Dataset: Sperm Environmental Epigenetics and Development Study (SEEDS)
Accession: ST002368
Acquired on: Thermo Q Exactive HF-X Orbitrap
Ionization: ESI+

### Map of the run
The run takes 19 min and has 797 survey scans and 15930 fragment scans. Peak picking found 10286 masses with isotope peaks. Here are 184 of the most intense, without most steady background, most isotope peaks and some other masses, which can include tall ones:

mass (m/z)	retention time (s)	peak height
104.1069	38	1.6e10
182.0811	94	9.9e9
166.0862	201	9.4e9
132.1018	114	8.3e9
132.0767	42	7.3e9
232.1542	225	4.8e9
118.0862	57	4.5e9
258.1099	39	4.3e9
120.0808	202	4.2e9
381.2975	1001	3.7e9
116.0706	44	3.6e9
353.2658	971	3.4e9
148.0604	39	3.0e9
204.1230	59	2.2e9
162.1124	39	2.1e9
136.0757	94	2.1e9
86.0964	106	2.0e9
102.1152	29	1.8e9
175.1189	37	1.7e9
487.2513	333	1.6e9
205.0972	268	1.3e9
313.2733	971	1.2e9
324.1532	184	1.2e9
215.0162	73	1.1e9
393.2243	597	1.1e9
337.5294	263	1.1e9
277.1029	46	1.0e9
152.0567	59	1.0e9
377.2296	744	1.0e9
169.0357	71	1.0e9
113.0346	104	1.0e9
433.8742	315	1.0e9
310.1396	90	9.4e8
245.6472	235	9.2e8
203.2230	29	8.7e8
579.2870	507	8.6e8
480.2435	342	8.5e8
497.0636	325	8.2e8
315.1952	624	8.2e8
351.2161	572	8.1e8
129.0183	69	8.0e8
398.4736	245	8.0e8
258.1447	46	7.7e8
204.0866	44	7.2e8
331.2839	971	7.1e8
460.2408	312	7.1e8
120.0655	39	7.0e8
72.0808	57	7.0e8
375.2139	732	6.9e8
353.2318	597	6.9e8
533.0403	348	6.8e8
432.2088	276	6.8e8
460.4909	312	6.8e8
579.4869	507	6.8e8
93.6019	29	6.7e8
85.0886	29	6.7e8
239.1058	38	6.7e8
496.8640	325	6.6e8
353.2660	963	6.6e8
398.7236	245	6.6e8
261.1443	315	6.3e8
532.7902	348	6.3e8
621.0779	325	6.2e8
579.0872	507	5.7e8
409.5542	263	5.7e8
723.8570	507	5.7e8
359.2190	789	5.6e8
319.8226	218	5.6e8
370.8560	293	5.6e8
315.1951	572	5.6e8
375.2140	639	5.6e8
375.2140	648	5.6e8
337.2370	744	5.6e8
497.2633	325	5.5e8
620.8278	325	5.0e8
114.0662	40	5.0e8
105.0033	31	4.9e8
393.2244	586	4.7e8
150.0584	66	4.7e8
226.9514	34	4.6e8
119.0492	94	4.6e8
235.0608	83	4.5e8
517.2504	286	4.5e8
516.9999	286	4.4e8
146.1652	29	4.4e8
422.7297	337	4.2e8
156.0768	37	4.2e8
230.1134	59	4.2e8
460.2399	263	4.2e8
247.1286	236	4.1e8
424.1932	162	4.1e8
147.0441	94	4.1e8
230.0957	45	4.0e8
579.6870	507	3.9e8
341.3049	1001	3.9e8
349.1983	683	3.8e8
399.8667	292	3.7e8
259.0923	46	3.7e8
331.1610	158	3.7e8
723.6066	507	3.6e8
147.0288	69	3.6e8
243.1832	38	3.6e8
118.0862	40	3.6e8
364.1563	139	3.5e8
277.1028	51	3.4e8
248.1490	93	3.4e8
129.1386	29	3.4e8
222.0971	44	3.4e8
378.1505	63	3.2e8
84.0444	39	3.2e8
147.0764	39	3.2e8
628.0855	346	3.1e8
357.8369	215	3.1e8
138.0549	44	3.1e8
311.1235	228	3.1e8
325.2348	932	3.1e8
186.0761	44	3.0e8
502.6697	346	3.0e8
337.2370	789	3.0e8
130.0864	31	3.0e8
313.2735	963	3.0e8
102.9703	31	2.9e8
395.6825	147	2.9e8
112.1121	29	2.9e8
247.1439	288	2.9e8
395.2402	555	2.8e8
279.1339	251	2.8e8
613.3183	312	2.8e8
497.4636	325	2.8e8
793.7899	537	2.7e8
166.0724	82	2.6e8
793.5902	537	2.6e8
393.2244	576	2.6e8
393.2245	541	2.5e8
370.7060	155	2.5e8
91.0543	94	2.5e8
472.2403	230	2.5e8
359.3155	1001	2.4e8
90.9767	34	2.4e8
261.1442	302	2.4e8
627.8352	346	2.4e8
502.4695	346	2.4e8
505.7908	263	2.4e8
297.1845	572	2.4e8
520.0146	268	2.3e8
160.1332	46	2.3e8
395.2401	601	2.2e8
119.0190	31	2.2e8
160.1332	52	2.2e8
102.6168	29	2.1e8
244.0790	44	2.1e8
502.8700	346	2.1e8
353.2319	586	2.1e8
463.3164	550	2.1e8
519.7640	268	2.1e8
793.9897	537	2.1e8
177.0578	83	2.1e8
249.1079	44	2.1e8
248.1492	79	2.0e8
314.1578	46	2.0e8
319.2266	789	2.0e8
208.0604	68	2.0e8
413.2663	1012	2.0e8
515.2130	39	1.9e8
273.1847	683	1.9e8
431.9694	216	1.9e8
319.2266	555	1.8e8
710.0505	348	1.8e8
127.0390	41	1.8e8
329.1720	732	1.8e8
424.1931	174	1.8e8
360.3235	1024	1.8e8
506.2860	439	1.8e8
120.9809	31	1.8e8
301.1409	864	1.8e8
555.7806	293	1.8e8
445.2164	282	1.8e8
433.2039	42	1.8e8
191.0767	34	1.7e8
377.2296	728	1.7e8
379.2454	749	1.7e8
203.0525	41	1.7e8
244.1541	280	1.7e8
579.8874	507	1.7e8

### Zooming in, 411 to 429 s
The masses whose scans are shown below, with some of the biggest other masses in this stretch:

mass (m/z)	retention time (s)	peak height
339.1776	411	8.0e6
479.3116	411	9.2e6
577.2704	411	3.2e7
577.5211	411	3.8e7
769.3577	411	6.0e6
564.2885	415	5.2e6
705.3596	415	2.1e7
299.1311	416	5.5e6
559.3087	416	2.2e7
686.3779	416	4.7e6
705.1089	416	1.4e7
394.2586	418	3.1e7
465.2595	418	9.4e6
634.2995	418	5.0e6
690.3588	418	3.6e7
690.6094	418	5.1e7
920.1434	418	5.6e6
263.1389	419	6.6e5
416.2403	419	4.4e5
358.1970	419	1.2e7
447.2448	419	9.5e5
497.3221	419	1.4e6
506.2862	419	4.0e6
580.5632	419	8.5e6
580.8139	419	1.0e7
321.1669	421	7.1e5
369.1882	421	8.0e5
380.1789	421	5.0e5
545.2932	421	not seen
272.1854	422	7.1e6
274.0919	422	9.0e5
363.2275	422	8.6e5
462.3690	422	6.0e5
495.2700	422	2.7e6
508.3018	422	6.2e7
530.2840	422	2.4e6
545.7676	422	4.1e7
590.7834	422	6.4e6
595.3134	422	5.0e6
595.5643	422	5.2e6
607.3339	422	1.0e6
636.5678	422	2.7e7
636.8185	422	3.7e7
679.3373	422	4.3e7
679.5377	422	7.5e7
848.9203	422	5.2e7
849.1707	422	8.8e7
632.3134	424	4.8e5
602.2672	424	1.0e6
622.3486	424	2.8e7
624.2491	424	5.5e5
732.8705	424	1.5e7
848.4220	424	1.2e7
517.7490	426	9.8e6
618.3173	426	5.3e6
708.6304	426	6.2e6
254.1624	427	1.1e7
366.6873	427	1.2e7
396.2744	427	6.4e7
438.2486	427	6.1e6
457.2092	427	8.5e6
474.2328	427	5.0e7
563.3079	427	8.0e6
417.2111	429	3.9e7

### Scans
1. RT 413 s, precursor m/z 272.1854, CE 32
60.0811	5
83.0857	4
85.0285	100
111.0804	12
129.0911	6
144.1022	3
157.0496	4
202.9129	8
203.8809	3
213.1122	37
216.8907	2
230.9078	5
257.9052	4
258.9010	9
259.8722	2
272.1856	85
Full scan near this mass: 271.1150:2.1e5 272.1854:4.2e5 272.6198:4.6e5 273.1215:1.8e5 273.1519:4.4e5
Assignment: Composition C14H26NO4+; not identified further. Likely class: Fatty Acyls.
Fragment ions: 272.1856 = C14H26NO4+ precursor; 213.1122 = C11H17O4+ loss of C3H9N; 129.0911 = C7H13O2+; 111.0804 = C7H11O+; 85.0285 = C4H5O2+; 83.0857 = C6H11+; 60.0811 = C3H10N+

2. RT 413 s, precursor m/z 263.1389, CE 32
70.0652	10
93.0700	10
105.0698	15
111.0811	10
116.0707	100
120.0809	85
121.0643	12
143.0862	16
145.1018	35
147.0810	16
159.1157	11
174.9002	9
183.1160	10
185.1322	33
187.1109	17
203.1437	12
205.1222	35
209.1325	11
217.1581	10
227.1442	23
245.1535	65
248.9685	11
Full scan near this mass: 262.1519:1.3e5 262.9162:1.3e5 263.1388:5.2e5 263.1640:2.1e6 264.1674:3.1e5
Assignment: Composition C14H19N2O3+; not identified further. Another ion of the same compound would help confirm this.
Fragment ions: 205.1222 = C13H17O2+ loss of CH2N2O; 187.1109 = C13H15O+ loss of CH4N2O2; 147.0810 = C10H11O+; 145.1018 = C11H13+; 143.0862 = C11H11+; 121.0643 = C8H9O+; 120.0809 = C8H10N+; 116.0707 = C5H10NO2+; 111.0811 = C7H11O+; 105.0698 = C8H9+; 93.0700 = C7H9+; 70.0652 = C4H8N+

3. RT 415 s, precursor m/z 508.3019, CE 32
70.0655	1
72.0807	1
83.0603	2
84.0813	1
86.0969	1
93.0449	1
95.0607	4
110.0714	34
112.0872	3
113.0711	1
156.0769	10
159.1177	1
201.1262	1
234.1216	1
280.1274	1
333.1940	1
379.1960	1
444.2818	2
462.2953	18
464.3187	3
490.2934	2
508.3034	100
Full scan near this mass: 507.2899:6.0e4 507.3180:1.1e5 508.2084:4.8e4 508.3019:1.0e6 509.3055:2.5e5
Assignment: Best ion formula, uncertain: C26H42N3O7+.
Fragment ions: 508.3034 = C26H42N3O7+ precursor; 490.2934 = C26H40N3O6+ loss of H2O; 462.2953 = C25H40N3O5+ loss of CH2O2; 156.0769 = C6H10N3O2+; 112.0872 = C5H10N3+; 110.0714 = C5H8N3+; 95.0607 = C5H7N2+; 86.0969 = C5H12N+; 83.0603 = C4H7N2+

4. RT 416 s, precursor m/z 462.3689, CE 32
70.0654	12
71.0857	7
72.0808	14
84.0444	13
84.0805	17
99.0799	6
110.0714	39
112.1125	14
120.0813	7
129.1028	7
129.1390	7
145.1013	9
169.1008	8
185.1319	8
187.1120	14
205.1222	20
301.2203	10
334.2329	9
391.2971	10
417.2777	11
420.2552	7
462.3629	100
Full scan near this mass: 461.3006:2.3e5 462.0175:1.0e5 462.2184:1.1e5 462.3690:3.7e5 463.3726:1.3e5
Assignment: Tentative formulas, best first: C27H48N3O3+ 0.71. The first would be C27H47N3O3 as [M+H]+. Assuming C27H48N3O3+: peaks explained: 391.2971 C23H39N2O3+, 205.1222 C13H17O2+, 187.1120 C13H15O+, 185.1319 C14H17+, 169.1008 C13H13+, 145.1013 C11H13+, 129.1390 C7H17N2+, 129.1028 C6H13N2O+, 120.0813 C8H10N+, 112.1125 C7H14N+, 110.0714 C5H8N3+, 99.0799 C6H11O+, 84.0805 C5H10N+, 84.0444 C4H6NO+, 72.0808 C4H10N+, 71.0857 C5H11+, 70.0654 C4H8N+. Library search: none.

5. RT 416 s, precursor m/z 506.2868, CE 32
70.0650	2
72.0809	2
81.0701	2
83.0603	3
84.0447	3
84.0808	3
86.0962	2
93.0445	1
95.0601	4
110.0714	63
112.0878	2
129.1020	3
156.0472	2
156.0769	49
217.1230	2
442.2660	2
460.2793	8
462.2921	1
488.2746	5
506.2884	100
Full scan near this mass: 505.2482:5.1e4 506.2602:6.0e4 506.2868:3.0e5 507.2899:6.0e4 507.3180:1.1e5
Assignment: Likely formula C26H39N3O7 ([M+H]+, ion C26H40N3O7+).
Fragment ions: 506.2884 = C26H40N3O7+ precursor; 488.2746 = C26H38N3O6+ loss of H2O; 460.2793 = C25H38N3O5+ loss of CH2O2; 156.0769 = C6H10N3O2+; 129.1020 = C6H13N2O+; 110.0714 = C5H8N3+; 95.0601 = C5H7N2+; 84.0808 = C5H10N+; 84.0447 = C4H6NO+; 83.0603 = C4H7N2+

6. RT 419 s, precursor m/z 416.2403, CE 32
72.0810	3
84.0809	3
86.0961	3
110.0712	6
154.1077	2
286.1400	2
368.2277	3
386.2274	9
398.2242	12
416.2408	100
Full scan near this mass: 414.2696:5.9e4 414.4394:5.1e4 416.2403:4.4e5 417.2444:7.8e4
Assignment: Best ion formula, uncertain: C22H35NNaO5+. Another ion of the same compound would help confirm this.

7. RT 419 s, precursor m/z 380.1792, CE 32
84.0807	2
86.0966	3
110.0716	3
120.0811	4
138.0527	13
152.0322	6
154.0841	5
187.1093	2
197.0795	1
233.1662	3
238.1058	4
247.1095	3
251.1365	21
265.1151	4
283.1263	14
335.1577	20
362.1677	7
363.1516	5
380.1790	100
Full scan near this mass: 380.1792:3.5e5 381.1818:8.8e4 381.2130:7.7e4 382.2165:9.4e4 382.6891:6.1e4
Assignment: Likely formula C16H27N3O6 ([M+Na]+, ion C16H27N3NaO6+). Likely class: Carboxylic acids and derivatives.
Fragment ions: 380.1790 = C16H27N3NaO6+ precursor; 363.1516 = C16H24N2NaO6+ loss of NH3; 362.1677 = C16H25N3NaO5+ loss of H2O; 335.1577 = C15H24N2NaO5+ loss of CH3NO; 283.1263 = C11H20N2NaO5+ loss of C5H7NO; 265.1151 = C11H18N2NaO4+; 251.1365 = C11H20N2NaO3+; 238.1058 = C10H17NNaO4+; 187.1093 = C11H16NaO+; 154.0841 = C6H13NNaO2+; 152.0322 = C5H7NNaO3+; 138.0527 = C5H9NNaO2+; 120.0811 = C8H10N+; 110.0716 = C5H8N3+; 86.0966 = C5H12N+; 84.0807 = C5H10N+

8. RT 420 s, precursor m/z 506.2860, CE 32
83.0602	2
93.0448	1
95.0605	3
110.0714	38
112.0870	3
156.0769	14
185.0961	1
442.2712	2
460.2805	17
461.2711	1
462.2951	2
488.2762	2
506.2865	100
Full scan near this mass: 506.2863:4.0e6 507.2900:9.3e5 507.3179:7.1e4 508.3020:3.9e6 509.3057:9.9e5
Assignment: Likely formula C26H39N3O7 ([M+H]+, ion C26H40N3O7+).
Fragment ions: 506.2865 = C26H40N3O7+ precursor; 488.2762 = C26H38N3O6+ loss of H2O; 462.2951 = C25H40N3O5+ loss of CO2; 460.2805 = C25H38N3O5+ loss of CH2O2; 442.2712 = C25H36N3O4+ loss of CH2O2 + H2O; 156.0769 = C6H10N3O2+; 112.0870 = C5H10N3+; 110.0714 = C5H8N3+; 95.0605 = C5H7N2+; 83.0602 = C4H7N2+

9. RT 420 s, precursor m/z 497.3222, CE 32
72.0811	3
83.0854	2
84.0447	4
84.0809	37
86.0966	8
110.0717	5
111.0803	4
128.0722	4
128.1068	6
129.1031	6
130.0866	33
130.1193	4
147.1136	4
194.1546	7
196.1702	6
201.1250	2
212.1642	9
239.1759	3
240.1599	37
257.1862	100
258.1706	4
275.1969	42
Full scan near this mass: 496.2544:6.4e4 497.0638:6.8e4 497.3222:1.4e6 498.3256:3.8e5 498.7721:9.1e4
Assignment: Tentative formulas, best first: C26H45N2O7+ 0.78. Assuming C26H45N2O7+: fragment formulas: 275.1969 C13H27N2O4+, 257.1862 C13H25N2O3+, 240.1599 C13H22NO3+, 212.1642 C12H22NO2+, 196.1702 C12H22NO+, 194.1546 C12H20NO+, 130.0866 C6H12NO2+, 129.1031 C6H13N2O+, 128.1068 C7H14NO+, 111.0803 C7H11O+, 86.0966 C5H12N+, 84.0809 C5H10N+. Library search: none.

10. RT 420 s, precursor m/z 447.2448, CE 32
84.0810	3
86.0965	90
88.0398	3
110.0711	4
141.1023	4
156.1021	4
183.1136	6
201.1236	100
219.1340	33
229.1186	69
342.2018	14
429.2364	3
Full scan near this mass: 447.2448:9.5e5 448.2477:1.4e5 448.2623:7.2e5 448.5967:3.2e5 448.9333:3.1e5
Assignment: [M+H]+ of C19H34N4O8; a weak lead is Asp-Leu-Leu-Ser, CC(C)CC(NC(=O)C(N)CC(=O)O)C(=O)NC(CC(C)C)C(=O)NC(CO)C(=O)O or something close to it. Likely class: Polypeptides.
Fragment ions: 342.2018 = C16H28N3O5+; 229.1186 = C10H17N2O4+; 219.1340 = C9H19N2O4+; 201.1236 = C9H17N2O3+; 183.1136 = C9H15N2O2+; 156.1021 = C8H14NO2+; 141.1023 = C7H13N2O+; 86.0965 = C5H12N+

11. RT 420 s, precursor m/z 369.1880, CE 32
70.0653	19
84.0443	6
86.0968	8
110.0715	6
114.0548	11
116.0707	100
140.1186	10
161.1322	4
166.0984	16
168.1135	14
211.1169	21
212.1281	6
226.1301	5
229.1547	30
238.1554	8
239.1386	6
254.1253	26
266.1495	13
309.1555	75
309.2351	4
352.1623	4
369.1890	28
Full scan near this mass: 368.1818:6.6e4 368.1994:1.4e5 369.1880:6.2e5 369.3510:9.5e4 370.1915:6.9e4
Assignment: Tentative formulas, best first: C15H25N6O5+ 0.71; C14H29N2O9+ 0.17. The first would be C15H24N6O5 as [M+H]+. Assuming C15H25N6O5+: peaks explained: 352.1623 C15H22N5O5+, 309.1555 C14H21N4O4+, 266.1495 C13H20N3O3+, 254.1253 C10H16N5O3+, 239.1386 C12H19N2O3+, 238.1554 C12H20N3O2+, 229.1547 C11H21N2O3+, 226.1301 C9H16N5O2+, 212.1281 C11H18NO3+, 168.1135 C8H14N3O+, 166.0984 C8H12N3O+, 140.1186 C7H14N3+, 116.0707 C5H10NO2+, 114.0548 C5H8NO2+, 110.0715 C5H8N3+, 86.0968 C5H12N+, 84.0443 C4H6NO+, 70.0653 C4H8N+. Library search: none.

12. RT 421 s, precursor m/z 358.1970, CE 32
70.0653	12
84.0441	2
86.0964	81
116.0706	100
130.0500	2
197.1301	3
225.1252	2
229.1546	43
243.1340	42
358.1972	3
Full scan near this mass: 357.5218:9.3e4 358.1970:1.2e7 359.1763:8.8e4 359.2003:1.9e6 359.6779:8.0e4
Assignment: Elutes with scan 7, and together they fit one molecule, C16H27N3O6, as [M+Na]+ there and [M+H]+ here. That would make the ion C16H28N3O6+.
Fragment ions: 358.1972 = C16H28N3O6+ precursor; 243.1340 = C11H19N2O4+; 229.1546 = C11H21N2O3+; 116.0706 = C5H10NO2+; 86.0964 = C5H12N+; 70.0653 = C4H8N+
Candidates for C16H27N3O6 [M+H]+, with the chance of each: 0.12 CCC(C)C(NC(=O)C(CO)NC(C)=O)C(=O)N1CCCC1C(=O)O (in silico); 0.88 other

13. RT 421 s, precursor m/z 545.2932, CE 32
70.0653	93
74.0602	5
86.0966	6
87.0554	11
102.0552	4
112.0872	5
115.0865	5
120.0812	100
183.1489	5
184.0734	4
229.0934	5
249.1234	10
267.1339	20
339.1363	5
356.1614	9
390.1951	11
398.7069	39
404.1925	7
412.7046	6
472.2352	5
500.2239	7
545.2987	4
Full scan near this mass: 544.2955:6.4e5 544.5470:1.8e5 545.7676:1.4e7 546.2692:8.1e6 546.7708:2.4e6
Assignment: Likely formula C23H40N6O9 ([M+H]+, ion C23H41N6O9+). Likely class: Carboxylic acids and derivatives. This scan alone may not settle the call.
Fragment ions: 545.2987 = C23H41N6O9+ precursor; 404.1925 = C18H30NO9+; 267.1339 = C13H19N2O4+; 249.1234 = C13H17N2O3+; 229.0934 = C8H13N4O4+; 183.1489 = C10H19N2O+; 120.0812 = C8H10N+; 115.0865 = C5H11N2O+; 112.0872 = C5H10N3+; 87.0554 = C3H7N2O+; 86.0966 = C5H12N+; 74.0602 = C3H8NO+; 70.0653 = C4H8N+
Candidates for C23H40N6O9 [M+H]+, with the chance of each: 0.19 CC(C)C(NC(=O)C(CC(=O)O)NC(=O)C(NC(=O)C(NC(=O)C(N)CC(N)=O)C(C)C)C(C)C)C(=O)O (in silico); 0.81 other

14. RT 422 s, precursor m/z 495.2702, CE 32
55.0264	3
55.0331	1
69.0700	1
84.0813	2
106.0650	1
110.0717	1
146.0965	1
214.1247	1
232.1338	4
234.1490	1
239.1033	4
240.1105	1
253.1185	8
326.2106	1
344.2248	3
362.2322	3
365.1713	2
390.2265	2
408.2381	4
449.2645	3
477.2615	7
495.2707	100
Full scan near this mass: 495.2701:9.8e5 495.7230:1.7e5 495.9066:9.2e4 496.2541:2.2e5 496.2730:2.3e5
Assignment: Best formula C25H38N2O8 as [M+H]+; not identified further.
Fragment ions: 495.2707 = C25H39N2O8+ precursor; 477.2615 = C25H37N2O7+ loss of H2O; 449.2645 = C24H37N2O6+ loss of CH2O2; 408.2381 = C22H34NO6+ loss of C3H5NO2; 390.2265 = C22H32NO5+; 365.1713 = C18H25N2O6+; 362.2322 = C21H32NO4+; 344.2248 = C24H28N2+•; 326.2106 = C21H28NO2+; 253.1185 = C12H17N2O4+; 240.1105 = C11H16N2O4+•; 239.1033 = C11H15N2O4+; 234.1490 = C14H20NO2+; 232.1338 = C14H18NO2+; 146.0965 = C10H12N+; 106.0650 = C7H8N+; 84.0813 = C5H10N+; 69.0700 = C5H9+

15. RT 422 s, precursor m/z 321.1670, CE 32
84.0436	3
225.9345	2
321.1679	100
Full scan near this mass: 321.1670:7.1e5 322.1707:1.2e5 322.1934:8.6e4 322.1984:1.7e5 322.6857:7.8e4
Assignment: Best ion formula, uncertain: C16H26NaO5+. Another ion of the same compound would help confirm this.

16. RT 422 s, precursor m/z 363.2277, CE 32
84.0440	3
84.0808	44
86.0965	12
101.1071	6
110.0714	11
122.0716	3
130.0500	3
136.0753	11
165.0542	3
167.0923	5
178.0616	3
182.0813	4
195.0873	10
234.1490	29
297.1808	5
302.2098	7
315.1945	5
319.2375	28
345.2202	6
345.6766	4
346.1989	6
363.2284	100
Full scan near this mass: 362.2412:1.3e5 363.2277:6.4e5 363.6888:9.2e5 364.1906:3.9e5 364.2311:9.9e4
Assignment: Composition C20H31N2O4+; not identified further.
Fragment ions: 363.2284 = C20H31N2O4+ precursor; 319.2375 = C19H31N2O2+ loss of CO2; 297.1808 = C15H25N2O4+ loss of C5H6; 234.1490 = C14H20NO2+; 182.0813 = C9H12NO3+; 165.0542 = C9H9O3+; 136.0753 = C8H10NO+; 130.0500 = C5H8NO3+; 101.1071 = C5H13N2+; 86.0965 = C5H12N+; 84.0808 = C5H10N+; 84.0440 = C4H6NO+

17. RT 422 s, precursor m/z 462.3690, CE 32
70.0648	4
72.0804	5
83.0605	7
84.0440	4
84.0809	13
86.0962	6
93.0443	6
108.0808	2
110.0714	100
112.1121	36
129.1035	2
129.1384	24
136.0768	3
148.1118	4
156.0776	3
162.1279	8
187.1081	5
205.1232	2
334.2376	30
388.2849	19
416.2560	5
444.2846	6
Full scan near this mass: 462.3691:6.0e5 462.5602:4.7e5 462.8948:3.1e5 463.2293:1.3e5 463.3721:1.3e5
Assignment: Tentative formulas, best first: C27H48N3O3+ 0.79. The first would be C27H47N3O3 as [M+H]+. Assuming C27H48N3O3+: peaks explained: 388.2849 C24H38NO3+, 334.2376 C20H32NO3+, 187.1081 C8H15N2O3+, 162.1279 C11H16N+, 129.1384 C7H17N2+, 112.1121 C7H14N+, 110.0714 C5H8N3+, 93.0443 C5H5N2+, 86.0962 C5H12N+, 84.0809 C5H10N+, 83.0605 C4H7N2+, 72.0804 C4H10N+, 70.0648 C4H8N+. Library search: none. The spectrum may be mixed.

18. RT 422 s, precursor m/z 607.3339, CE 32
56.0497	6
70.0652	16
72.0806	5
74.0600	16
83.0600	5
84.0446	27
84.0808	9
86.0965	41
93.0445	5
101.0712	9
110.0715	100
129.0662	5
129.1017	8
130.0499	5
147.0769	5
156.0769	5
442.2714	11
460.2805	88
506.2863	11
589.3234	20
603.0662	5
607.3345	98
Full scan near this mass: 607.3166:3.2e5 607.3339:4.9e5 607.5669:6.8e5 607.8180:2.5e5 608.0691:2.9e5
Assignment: Tentative formulas, best first: C30H47N4O9+ 0.55. The first would be C30H46N4O9 as [M+H]+. Assuming C30H47N4O9+: assigned ions: 589.3234 C30H45N4O8+, 506.2863 C26H40N3O7+, 460.2805 C25H38N3O5+, 442.2714 C25H36N3O4+, 156.0769 C6H10N3O2+, 147.0769 C5H11N2O3+, 130.0499 C5H8NO3+, 129.1017 C6H13N2O+, 129.0662 C5H9N2O2+, 110.0715 C5H8N3+, 101.0712 C4H9N2O+, 93.0445 C5H5N2+, 86.0965 C5H12N+, 84.0808 C5H10N+, 84.0446 C4H6NO+, 83.0600 C4H7N2+, 74.0600 C3H8NO+, 72.0806 C4H10N+, 70.0652 C4H8N+, 56.0497 C3H6N+. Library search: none. The spectrum may be mixed.

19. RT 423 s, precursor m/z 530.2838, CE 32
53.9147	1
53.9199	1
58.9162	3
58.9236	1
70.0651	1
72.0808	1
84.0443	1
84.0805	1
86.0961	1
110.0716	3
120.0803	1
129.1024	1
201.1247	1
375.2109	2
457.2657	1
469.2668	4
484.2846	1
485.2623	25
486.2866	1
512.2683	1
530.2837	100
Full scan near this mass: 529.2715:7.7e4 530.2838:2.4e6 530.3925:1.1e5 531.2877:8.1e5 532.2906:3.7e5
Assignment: Best ion formula, uncertain: C26H41N3NaO7+. Another ion of the same compound would help confirm this.
Fragment ions: 530.2837 = C26H41N3NaO7+ precursor; 485.2623 = C25H38N2NaO6+ loss of CH3NO; 469.2668 = C25H38N2NaO5+ loss of CH3NO2; 375.2109 = C15H32N2NaO7+; 110.0716 = C5H8N3+; 86.0961 = C5H12N+; 84.0443 = C4H6NO+; 70.0651 = C4H8N+

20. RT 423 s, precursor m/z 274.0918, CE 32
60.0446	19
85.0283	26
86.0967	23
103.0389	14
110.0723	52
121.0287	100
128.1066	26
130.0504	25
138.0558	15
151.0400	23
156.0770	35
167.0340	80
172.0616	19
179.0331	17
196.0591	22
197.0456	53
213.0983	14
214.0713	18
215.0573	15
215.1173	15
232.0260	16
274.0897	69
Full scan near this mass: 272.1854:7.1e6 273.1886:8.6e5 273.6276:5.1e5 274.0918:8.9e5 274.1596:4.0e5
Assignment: Low-mass fragments fit 172.0616 C8H6N5+, 156.0770 C6H10N3O2+, 130.0504 C5H8NO3+, 103.0389 C4H7O3+, 86.0967 C5H12N+, 85.0283 C4H5O2+, 60.0446 C2H6NO+. No formula scored well. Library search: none. The spectrum may be mixed.

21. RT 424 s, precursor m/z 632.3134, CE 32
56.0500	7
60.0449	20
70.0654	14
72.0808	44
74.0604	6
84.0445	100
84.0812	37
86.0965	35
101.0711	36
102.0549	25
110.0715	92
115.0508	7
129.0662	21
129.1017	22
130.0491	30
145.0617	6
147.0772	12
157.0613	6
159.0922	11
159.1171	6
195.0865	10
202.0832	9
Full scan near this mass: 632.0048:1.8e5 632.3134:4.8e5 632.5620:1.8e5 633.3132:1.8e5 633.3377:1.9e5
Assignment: Low-mass fragments fit 159.1171 C12H15+, 159.0922 C10H11N2+, 157.0613 C6H9N2O3+, 129.0662 C5H9N2O2+, 115.0508 C4H7N2O2+, 110.0715 C5H8N3+, 102.0549 C4H8NO2+, 101.0711 C4H9N2O+, 86.0965 C5H12N+, 84.0812 C5H10N+, 84.0445 C4H6NO+, 74.0604 C3H8NO+, 72.0808 C4H10N+, 70.0654 C4H8N+, 60.0449 C2H6NO+, 56.0500 C3H6N+. Tentative formulas, best first: C27H46N5O12+ 0.20. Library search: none. The spectrum may be mixed.

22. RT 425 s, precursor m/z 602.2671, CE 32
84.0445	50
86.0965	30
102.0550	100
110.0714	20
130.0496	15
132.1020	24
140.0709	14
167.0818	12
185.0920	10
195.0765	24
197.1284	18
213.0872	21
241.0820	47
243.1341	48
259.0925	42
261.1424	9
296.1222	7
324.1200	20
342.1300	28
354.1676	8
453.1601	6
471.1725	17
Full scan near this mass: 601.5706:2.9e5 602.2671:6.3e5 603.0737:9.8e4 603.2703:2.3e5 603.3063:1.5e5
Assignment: Low-mass fragments fit 167.0818 C8H11N2O2+, 140.0709 C7H10NO2+, 132.1020 C6H14NO2+, 130.0496 C5H8NO3+, 110.0714 C5H8N3+, 102.0550 C4H8NO2+, 86.0965 C5H12N+, 84.0445 C4H6NO+. No formula scored well. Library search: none.

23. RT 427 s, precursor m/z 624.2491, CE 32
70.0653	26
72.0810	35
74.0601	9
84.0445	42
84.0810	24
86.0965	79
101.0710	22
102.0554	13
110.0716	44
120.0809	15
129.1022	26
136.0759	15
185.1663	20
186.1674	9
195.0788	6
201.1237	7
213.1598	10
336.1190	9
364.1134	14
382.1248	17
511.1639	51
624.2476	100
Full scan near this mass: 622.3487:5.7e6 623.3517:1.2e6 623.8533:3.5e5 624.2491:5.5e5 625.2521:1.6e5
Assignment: Low-mass fragments fit 136.0759 C8H10NO+, 129.1022 C6H13N2O+, 120.0809 C8H10N+, 110.0716 C5H8N3+, 102.0554 C4H8NO2+, 101.0710 C4H9N2O+, 86.0965 C5H12N+, 84.0810 C5H10N+, 84.0445 C4H6NO+, 74.0601 C3H8NO+, 72.0810 C4H10N+, 70.0653 C4H8N+. No formula scored well. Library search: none. The spectrum may be mixed.

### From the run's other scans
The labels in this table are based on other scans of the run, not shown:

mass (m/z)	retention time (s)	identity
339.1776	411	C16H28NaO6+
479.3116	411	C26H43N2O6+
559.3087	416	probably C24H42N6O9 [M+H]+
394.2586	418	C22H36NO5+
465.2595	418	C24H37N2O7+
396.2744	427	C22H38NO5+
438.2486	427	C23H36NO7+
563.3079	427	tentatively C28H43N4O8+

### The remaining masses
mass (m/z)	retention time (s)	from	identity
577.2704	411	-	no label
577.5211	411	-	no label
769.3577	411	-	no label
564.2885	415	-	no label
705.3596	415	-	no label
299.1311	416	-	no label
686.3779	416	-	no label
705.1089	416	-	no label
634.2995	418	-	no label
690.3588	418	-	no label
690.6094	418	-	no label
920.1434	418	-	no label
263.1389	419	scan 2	probably C14H19N2O3+
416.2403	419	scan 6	tentatively C22H35NNaO5+
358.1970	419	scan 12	probably C16H27N3O6 [M+H]+
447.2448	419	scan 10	tentatively Asp-Leu-Leu-Ser or an isomer, C19H34N4O8 [M+H]+
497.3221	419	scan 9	no label
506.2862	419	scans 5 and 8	probably C26H39N3O7 [M+H]+
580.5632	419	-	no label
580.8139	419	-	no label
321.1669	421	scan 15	tentatively C16H26NaO5+
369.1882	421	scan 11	no label
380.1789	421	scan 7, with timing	probably [M+Na]+ of the molecule that gives 358.1970 (C16H27N3O6)
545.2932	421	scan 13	probably C23H40N6O9 [M+H]+ (not in the survey scan, so doubtful)
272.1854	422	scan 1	C14H26NO4+
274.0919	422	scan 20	no label
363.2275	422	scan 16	C20H31N2O4+
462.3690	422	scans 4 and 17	no label
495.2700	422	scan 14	probably C25H38N2O8 [M+H]+
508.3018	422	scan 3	tentatively C26H42N3O7+
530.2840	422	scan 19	tentatively C26H41N3NaO7+
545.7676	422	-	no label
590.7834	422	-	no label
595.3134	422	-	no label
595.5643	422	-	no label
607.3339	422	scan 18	no label
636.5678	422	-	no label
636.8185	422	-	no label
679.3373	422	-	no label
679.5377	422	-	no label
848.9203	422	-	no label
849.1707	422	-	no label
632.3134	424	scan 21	no label
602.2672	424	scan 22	no label
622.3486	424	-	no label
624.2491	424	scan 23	no label
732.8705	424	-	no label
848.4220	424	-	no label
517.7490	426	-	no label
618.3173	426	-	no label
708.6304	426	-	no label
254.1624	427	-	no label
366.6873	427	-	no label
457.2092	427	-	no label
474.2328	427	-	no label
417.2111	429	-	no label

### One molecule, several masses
- At 419 s, 2 masses probably come from one molecule, C16H27N3O6: 358.1970 [M+H]+ and 380.1789 [M+Na]+.